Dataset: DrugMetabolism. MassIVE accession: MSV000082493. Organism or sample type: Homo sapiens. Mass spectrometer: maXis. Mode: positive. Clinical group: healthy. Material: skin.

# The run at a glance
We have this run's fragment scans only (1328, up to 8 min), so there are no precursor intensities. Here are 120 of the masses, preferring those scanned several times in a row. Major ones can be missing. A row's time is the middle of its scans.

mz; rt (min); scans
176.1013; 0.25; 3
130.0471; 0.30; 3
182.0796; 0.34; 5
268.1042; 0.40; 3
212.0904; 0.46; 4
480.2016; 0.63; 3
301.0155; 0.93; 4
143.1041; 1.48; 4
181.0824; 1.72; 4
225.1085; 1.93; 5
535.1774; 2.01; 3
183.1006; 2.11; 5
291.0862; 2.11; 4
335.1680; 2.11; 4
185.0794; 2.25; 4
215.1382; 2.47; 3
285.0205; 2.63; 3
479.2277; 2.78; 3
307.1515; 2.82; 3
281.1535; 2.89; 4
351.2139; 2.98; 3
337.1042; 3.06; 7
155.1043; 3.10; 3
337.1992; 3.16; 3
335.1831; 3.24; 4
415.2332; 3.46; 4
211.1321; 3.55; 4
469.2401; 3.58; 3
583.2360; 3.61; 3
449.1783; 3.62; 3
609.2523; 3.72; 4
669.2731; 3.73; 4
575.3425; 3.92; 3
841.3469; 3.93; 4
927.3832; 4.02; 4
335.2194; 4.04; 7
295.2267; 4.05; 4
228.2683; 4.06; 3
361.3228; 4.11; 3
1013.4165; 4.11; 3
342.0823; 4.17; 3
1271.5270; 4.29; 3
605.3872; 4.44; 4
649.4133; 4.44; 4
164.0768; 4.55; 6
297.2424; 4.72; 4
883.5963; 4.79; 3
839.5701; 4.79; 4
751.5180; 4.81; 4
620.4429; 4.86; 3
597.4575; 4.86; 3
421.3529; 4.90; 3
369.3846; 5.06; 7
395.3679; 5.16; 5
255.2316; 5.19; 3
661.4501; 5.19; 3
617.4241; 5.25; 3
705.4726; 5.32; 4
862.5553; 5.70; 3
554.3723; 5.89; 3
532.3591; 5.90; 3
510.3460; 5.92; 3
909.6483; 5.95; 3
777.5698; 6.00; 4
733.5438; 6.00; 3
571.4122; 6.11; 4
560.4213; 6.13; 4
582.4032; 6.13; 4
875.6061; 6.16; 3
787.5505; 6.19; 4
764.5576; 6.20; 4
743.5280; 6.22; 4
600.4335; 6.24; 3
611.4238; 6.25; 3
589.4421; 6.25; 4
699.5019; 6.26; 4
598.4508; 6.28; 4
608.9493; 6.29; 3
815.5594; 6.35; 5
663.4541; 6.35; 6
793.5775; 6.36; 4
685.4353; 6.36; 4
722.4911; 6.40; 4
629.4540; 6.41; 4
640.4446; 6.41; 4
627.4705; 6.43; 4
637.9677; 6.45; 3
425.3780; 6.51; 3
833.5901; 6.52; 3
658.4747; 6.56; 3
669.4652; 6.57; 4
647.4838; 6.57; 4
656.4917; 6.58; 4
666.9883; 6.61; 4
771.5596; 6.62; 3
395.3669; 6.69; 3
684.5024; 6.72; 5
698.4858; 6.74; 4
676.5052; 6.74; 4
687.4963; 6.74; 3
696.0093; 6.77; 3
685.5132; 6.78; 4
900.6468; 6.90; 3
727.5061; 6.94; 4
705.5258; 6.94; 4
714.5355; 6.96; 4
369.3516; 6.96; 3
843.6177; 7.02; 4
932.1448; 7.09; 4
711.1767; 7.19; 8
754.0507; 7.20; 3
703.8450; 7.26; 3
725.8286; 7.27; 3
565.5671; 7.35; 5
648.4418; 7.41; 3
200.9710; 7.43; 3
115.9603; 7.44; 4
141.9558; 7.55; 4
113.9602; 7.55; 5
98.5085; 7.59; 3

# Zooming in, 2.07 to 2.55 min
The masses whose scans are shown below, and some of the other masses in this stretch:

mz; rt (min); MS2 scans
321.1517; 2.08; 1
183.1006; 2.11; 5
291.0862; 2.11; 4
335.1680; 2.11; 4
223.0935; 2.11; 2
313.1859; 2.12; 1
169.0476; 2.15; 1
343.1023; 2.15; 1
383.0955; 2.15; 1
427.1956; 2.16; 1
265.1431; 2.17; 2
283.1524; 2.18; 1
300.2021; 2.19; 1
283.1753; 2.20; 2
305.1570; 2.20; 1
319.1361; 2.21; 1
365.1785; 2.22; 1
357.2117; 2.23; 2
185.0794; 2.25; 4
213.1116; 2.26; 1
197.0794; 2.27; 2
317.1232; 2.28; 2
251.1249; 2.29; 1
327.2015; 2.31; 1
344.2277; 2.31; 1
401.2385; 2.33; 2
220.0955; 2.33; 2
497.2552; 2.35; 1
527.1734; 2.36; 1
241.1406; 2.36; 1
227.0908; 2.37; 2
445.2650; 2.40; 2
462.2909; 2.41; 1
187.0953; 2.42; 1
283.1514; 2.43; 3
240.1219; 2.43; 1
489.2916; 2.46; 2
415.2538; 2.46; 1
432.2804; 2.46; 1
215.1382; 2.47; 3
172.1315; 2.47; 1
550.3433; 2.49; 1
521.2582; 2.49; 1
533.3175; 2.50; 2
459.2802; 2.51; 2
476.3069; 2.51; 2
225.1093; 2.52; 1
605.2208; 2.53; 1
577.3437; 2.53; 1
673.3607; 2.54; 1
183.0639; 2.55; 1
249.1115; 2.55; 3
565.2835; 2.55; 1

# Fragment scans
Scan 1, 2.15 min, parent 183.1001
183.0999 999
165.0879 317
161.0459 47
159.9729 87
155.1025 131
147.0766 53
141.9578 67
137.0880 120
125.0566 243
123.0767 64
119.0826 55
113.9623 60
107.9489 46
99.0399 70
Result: Best ion formula, uncertain: C10H15O3+.

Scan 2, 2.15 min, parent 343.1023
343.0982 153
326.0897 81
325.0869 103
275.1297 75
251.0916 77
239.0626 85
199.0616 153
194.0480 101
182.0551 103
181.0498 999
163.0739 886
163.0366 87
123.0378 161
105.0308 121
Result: Ion C15H19O9+, likely [M+H-H2O]+ of C15H20O10; structure open. A better scan would help confirm this.
Structure candidates for C15H20O10 [M+H-H2O]+, most likely first: COc1cc(C(=O)OCC2OC(O)C(O)C(O)C2O)cc(OC)c1O: 0.42 | Benzoic acid + 1O, 2MeO, O-Hex, COc1cc(C(=O)OC2OC(CO)C(O)C(O)C2O)cc(OC)c1O: 0.08 | COc1cc(C(=O)OC2C(O)OC(CO)C(O)C2O)cc(OC)c1O: 0.04 | COc1cc(C(=O)OCC(O)C(O)C(O)C(O)C=O)cc(OC)c1O (in silico): 0.03 | none of these: 0.43
Peak assignments: 343.0982 C15H19O9+ precursor | 325.0869 C15H17O8+ (loss of H2O) | 251.0916 C13H15O5+ (loss of C2H4O4) | 181.0498 C9H9O4+ | 163.0739 C10H11O2+ | 163.0366 C9H7O3+

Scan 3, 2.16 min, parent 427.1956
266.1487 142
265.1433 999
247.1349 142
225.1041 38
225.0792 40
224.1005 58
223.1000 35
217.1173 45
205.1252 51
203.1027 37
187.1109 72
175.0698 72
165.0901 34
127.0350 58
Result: Ion C21H31O9+, likely [M+H]+ of C21H30O9; structure open. A better scan would help confirm this.
Peak assignments: 265.1433 C15H21O4+ | 187.1109 C13H15O+

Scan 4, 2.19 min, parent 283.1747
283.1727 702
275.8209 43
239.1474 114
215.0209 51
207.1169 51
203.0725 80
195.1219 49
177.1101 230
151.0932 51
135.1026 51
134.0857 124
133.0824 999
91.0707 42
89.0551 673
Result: Composition C12H27O7+; not identified further. A better scan would help confirm this. Some main peaks are unassigned, so the spectrum may be mixed.

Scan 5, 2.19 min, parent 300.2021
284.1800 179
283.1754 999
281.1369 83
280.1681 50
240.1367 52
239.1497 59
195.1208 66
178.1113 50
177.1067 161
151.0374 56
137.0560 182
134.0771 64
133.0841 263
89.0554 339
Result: Best ion formula, uncertain: C12H30NO7+. This ion alone may not settle the call.
Peak assignments: 283.1754 C12H27O7+ (loss of NH3) | 239.1497 C10H23O6+ (loss of C2H7NO) | 195.1208 C8H19O5+ | 133.0841 C6H13O3+

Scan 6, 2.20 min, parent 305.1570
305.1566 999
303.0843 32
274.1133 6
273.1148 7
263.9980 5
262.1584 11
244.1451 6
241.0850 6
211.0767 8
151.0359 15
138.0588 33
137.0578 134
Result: [M+Na]+ of C12H26O7; best candidate, uncertain: Hexaethylene glycol, OCCOCCOCCOCCOCCOCCO. This ion alone may not settle the call.

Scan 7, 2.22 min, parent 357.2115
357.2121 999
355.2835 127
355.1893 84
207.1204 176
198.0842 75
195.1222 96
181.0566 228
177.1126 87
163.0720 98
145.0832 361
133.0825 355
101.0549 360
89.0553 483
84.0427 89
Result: Best ion formula, uncertain: C15H33O9+. This ion alone may not settle the call. Some main peaks are unassigned, so the spectrum may be mixed.

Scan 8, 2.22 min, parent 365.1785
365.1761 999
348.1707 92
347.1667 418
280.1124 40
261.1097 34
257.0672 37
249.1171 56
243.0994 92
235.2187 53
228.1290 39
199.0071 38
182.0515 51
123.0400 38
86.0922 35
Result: Mass differences fit H2O to 347.1667. No formula scored well. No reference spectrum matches.

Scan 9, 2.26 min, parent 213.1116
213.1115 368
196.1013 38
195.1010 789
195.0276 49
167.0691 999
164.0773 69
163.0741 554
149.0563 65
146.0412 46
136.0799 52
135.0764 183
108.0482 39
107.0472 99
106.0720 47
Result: [M+H]+ of C11H16O4; best candidate, uncertain: 4-(3-hydroxypropyl)-2,6-dimethoxyphenol, COc1cc(CCCO)cc(OC)c1O. Likely class: Phenols. A better scan would help confirm this.
Structure candidates for C11H16O4 [M+H]+, most likely first: 4-(3-hydroxypropyl)-2,6-dimethoxyphenol, COc1cc(CCCO)cc(OC)c1O: 0.53 | none of these: 0.47
Peak assignments: 213.1115 C11H17O4+ precursor | 195.1010 C11H15O3+ (loss of H2O) | 167.0691 C9H11O3+ (loss of C2H6O) | 163.0741 C10H11O2+ | 107.0472 C7H7O+

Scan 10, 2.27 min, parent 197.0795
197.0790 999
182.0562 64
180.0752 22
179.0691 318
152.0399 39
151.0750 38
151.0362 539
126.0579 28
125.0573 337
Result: Composition C10H13O4+; not identified further. A better scan would help confirm this.

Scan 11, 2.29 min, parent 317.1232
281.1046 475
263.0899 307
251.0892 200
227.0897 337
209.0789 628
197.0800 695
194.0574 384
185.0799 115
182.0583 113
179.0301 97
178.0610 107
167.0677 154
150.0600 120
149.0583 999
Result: Ion C14H21O8+, likely [M+H]+ of C14H20O8; structure open.
Peak assignments: 263.0899 C14H15O5+ (loss of 3 H2O) | 251.0892 C13H15O5+ | 227.0897 C11H15O5+ (loss of C3H6O3) | 209.0789 C11H13O4+ | 197.0800 C10H13O4+ | 185.0799 C9H13O4+ | 167.0677 C9H11O3+ | 149.0583 C9H9O2+

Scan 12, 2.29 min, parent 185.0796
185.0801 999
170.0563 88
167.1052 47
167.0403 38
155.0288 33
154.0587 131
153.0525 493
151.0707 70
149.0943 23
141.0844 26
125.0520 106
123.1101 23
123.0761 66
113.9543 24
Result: Likely 3,4,5-Trimethoxyphenol, COc1cc(O)cc(OC)c1OC or a close isomer (C9H12O4, [M+H]+). Likely class: Phenols.
Structure candidates for C9H12O4 [M+H]+, most likely first: 3,4,5-Trimethoxyphenol, COc1cc(O)cc(OC)c1OC: 0.32 | 2,4,5-trimethoxyphenol, COc1cc(OC)c(OC)cc1O: 0.15 | 2,3,5-trimethoxyphenol, COc1cc(O)c(OC)c(OC)c1: 0.04 | 2,4,6-Trimethoxyphenol, COc1cc(OC)c(O)c(OC)c1: 0.04 | none of these: 0.45
Peak assignments: 185.0801 C9H13O4+ precursor | 153.0525 C8H9O3+ (loss of CH4O)

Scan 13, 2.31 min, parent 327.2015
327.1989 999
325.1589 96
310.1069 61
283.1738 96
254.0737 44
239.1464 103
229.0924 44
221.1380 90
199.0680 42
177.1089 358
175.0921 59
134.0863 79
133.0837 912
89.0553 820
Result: Best ion formula, uncertain: C14H31O8+. A better scan would help confirm this.

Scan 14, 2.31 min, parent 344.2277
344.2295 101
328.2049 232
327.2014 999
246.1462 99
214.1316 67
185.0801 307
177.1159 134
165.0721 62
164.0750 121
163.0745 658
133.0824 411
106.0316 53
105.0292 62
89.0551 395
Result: [M+NH4]+ of C14H30O8; best candidate, uncertain: heptaethylene glycol, OCCOCCOCCOCCOCCOCCOCCO. A better scan would help confirm this.
Structure candidates for C14H30O8 [M+NH4]+, most likely first: heptaethylene glycol, OCCOCCOCCOCCOCCOCCOCCO: 0.52 | none of these: 0.48
Peak assignments: 344.2295 C14H34NO8+ precursor | 327.2014 C14H31O8+ (loss of NH3) | 185.0801 C9H13O4+ | 163.0745 C10H11O2+

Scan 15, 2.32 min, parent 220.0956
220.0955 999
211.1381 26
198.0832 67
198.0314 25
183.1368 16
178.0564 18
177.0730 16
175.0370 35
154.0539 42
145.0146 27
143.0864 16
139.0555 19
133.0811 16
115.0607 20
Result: Best ion formula, uncertain: C10H15NNaO3+. This ion alone may not settle the call.

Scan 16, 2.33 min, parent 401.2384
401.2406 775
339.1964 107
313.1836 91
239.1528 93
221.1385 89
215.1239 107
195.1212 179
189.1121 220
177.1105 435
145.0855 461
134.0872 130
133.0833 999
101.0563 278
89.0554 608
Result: Best ion formula, uncertain: C17H37O10+. A better scan would help confirm this.

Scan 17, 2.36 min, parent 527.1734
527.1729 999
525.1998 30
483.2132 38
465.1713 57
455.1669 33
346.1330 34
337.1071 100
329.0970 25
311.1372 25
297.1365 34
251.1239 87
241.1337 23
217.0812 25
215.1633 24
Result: Best ion formula, uncertain: C22H32NaO13+. This ion alone may not settle the call.

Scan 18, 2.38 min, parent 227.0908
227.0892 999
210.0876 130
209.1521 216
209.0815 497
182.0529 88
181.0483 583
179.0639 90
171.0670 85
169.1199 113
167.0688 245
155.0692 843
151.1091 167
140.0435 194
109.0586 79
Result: Ion C11H15O5+, likely [M+H]+ of C11H14O5; structure open.
Structure candidates for C11H14O5 [M+H]+, most likely first: COc1cc(C(=O)CCO)cc(OC)c1O: 0.38 | 3-(3,5-dimethoxyphenoxy)propanoic acid, COc1cc(OC)cc(OCCC(=O)O)c1: 0.03 | none of these: 0.59
Peak assignments: 227.0892 C11H15O5+ precursor | 209.0815 C11H13O4+ (loss of H2O) | 181.0483 C9H9O4+ (loss of C2H6O) | 167.0688 C9H11O3+ (loss of C2H4O2) | 155.0692 C8H11O3+ (loss of C3H4O2)

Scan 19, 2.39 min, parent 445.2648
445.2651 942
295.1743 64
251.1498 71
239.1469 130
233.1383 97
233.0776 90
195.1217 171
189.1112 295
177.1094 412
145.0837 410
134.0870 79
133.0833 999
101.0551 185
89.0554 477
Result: Composition C19H41O11+; not identified further.

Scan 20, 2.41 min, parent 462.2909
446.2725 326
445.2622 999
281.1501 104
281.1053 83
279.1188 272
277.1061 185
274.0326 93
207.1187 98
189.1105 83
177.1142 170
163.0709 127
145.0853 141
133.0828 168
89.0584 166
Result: Ion C19H44NO11+, likely [M+NH4]+ of C19H40O11; structure open. Likely class: Glycerolipids. A better scan would help confirm this.
Peak assignments: 445.2622 C19H41O11+ (loss of NH3) | 189.1105 C9H17O4+ | 145.0853 C7H13O3+ | 89.0584 C4H9O2+

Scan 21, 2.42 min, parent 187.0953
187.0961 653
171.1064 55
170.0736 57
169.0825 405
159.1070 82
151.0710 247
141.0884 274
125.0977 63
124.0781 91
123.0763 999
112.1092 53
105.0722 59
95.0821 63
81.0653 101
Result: Composition C9H15O4+; not identified further. A better scan would help confirm this.

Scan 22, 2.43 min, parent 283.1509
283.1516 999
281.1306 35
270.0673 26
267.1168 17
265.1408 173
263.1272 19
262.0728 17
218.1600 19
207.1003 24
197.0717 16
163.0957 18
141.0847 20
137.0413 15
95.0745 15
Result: Best ion formula, uncertain: C15H23O5+. A better scan would help confirm this.
Structure candidates for C15H22O5 [M+H]+, most likely first: artemisinin, CC1CCC2C(C)C(=O)OC3OC4(C)CCC1C32OO4: 0.11 | 11-O-debenzoyltashironin, CC1CCC2(O)C13CC(=O)C1(C)C(O)(OCC21C)C3O: 0.05 | C=C1C(O)OC2OC3(C)CCC4C(C)CCC1C24OO3: 0.04 | none of these: 0.80
Peak assignments: 283.1516 C15H23O5+ precursor | 265.1408 C15H21O4+ (loss of H2O) | 207.1003 C12H15O3+ (loss of C3H8O2) | 163.0957 C7H15O4+

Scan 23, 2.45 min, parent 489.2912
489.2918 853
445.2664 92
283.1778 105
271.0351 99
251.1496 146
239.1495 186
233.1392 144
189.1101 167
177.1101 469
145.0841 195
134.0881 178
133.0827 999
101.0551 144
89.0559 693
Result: Best ion formula, uncertain: C21H45O12+.

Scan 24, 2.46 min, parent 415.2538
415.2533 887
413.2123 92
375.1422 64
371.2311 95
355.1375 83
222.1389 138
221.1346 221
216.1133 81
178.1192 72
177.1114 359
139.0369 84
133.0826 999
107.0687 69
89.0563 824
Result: Composition C18H39O10+; not identified further. A better scan would help confirm this.

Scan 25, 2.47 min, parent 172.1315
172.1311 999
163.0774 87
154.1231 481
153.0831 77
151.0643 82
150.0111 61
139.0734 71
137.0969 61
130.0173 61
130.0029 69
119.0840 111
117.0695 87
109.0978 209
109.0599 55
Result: Composition C9H18NO2+; not identified further. May be an in-source fragment.

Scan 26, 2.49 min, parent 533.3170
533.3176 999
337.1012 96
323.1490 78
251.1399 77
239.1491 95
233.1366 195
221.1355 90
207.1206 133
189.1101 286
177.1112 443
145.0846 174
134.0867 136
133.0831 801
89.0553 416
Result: Composition C23H49O13+; not identified further. A better scan would help confirm this.

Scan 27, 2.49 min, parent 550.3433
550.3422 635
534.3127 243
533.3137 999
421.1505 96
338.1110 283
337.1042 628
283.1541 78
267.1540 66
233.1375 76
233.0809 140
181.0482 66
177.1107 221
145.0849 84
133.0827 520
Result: Composition C23H52NO13+; not identified further. Likely class: Glycerolipids. A better scan would help confirm this.
Peak assignments: 550.3422 C23H52NO13+ precursor | 534.3127 C22H48NO13+ (loss of CH4) | 533.3137 C23H49O13+ (loss of NH3) | 283.1541 C15H23O5+ | 233.1375 C11H21O5+ | 233.0809 C13H13O4+ | 181.0482 C9H9O4+ | 177.1107 C8H17O4+ | 145.0849 C7H13O3+

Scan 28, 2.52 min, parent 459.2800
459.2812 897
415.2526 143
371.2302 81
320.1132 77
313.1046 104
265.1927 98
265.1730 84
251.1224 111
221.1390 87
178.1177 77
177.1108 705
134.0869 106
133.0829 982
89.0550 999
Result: Composition C20H43O11+; not identified further. Some main peaks are unassigned, so the spectrum may be mixed.

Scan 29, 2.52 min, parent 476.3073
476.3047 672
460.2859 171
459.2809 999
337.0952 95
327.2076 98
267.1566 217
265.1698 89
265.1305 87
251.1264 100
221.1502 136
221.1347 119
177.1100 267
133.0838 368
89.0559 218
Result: [M+NH4]+ of C20H42O11, probably decaethylene glycol, OCCOCCOCCOCCOCCOCCOCCOCCOCCOCCO.
Structure candidates for C20H42O11 [M+NH4]+, most likely first: decaethylene glycol, OCCOCCOCCOCCOCCOCCOCCOCCOCCOCCO: 0.83 | none of these: 0.17
Peak assignments: 476.3047 C20H46NO11+ precursor | 459.2809 C20H43O11+ (loss of NH3) | 251.1264 C14H19O4+ | 177.1100 C8H17O4+ (piece *CCOCCOCCOCCO) | 133.0838 C6H13O3+ (piece *CCOCCOCCO)

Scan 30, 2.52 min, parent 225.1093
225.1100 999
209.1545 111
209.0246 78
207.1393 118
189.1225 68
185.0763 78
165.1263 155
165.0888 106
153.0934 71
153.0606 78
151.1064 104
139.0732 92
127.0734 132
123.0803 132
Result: Best ion formula, uncertain: C12H17O4+. A better scan would help confirm this.

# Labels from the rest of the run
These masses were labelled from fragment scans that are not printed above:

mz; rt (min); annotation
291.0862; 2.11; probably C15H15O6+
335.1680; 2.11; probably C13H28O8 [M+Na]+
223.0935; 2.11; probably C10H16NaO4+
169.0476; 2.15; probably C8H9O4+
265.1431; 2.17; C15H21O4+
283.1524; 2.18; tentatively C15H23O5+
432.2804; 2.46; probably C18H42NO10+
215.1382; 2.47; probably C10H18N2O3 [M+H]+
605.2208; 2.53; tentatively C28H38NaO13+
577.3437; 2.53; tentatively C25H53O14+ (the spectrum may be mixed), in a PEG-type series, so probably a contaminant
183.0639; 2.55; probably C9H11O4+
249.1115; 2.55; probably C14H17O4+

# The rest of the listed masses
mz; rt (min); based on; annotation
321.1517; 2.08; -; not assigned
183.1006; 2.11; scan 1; tentatively C10H15O3+
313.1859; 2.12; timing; probably [M+H]+ of the molecule that gives 335.1680 (C13H28O8)
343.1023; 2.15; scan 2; probably C15H20O10 [M+H-H2O]+
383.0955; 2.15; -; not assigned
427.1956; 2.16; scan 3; probably C21H30O9 [M+H]+
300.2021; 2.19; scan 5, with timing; probably [M+NH4]+ of the molecule that gives 305.1570 (tentatively Hexaethylene glycol), usually a lab contaminant
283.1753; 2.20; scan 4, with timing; probably [M+H]+ of the molecule that gives 305.1570 (tentatively Hexaethylene glycol), usually a lab contaminant
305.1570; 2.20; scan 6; tentatively Hexaethylene glycol, C12H26O7 [M+Na]+, usually a lab contaminant
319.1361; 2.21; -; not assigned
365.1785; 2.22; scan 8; not assigned
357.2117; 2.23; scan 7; tentatively C15H33O9+ (the spectrum may be mixed), in a PEG-type series, so probably a contaminant
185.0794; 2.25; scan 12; likely 3,4,5-Trimethoxyphenol or an isomer, C9H12O4 [M+H]+
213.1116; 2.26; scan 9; tentatively 4-(3-hydroxypropyl)-2,6-dimethoxyphenol, C11H16O4 [M+H]+
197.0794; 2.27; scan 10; probably C10H13O4+
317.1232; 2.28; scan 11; probably C14H20O8 [M+H]+
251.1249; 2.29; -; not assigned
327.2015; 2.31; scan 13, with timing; probably [M+H]+ of the molecule that gives 344.2277 (tentatively heptaethylene glycol), usually a lab contaminant
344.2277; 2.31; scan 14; tentatively heptaethylene glycol, C14H30O8 [M+NH4]+, usually a lab contaminant
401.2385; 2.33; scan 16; tentatively C17H37O10+, in a PEG-type series, so probably a contaminant
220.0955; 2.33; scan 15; tentatively C10H15NNaO3+
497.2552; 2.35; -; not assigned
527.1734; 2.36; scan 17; tentatively C22H32NaO13+
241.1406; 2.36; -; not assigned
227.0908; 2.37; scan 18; probably C11H14O5 [M+H]+
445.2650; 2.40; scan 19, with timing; probably [M+H]+ of the molecule that gives 462.2909 (C19H40O11)
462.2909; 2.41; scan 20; probably C19H40O11 [M+NH4]+
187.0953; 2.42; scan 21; probably C9H15O4+
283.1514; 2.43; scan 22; tentatively C15H23O5+
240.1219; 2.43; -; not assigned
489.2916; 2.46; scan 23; tentatively C21H45O12+, in a PEG-type series, so probably a contaminant
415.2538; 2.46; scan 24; probably C18H39O10+, in a PEG-type series, so probably a contaminant
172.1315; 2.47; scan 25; probably C9H18NO2+
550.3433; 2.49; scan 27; probably C23H52NO13+
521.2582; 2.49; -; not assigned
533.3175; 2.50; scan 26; probably C23H49O13+, in a PEG-type series, so probably a contaminant
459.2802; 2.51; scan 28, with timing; probably [M+H]+ of the molecule that gives 476.3069 (likely decaethylene glycol), usually a lab contaminant
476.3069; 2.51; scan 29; likely decaethylene glycol, C20H42O11 [M+NH4]+, usually a lab contaminant
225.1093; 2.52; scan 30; tentatively C12H17O4+
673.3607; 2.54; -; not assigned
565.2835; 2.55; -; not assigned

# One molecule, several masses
- At 2.11 min, 2 masses probably come from one molecule, C13H28O8: 335.1680 [M+Na]+ and 313.1859 [M+H]+.
- At 2.20 min, 3 masses probably come from one molecule, tentatively Hexaethylene glycol (C12H26O7), usually a lab contaminant: 305.1570 [M+Na]+, 283.1753 [M+H]+ and 300.2021 [M+NH4]+.
- At 2.31 min, 2 masses probably come from one molecule, tentatively heptaethylene glycol (C14H30O8), usually a lab contaminant: 344.2277 [M+NH4]+ and 327.2015 [M+H]+.
- At 2.41 min, 2 masses probably come from one molecule, C19H40O11: 462.2909 [M+NH4]+ and 445.2650 [M+H]+.
- At 2.51 min, 2 masses probably come from one molecule, likely decaethylene glycol (C20H42O11), usually a lab contaminant: 476.3069 [M+NH4]+ and 459.2802 [M+H]+.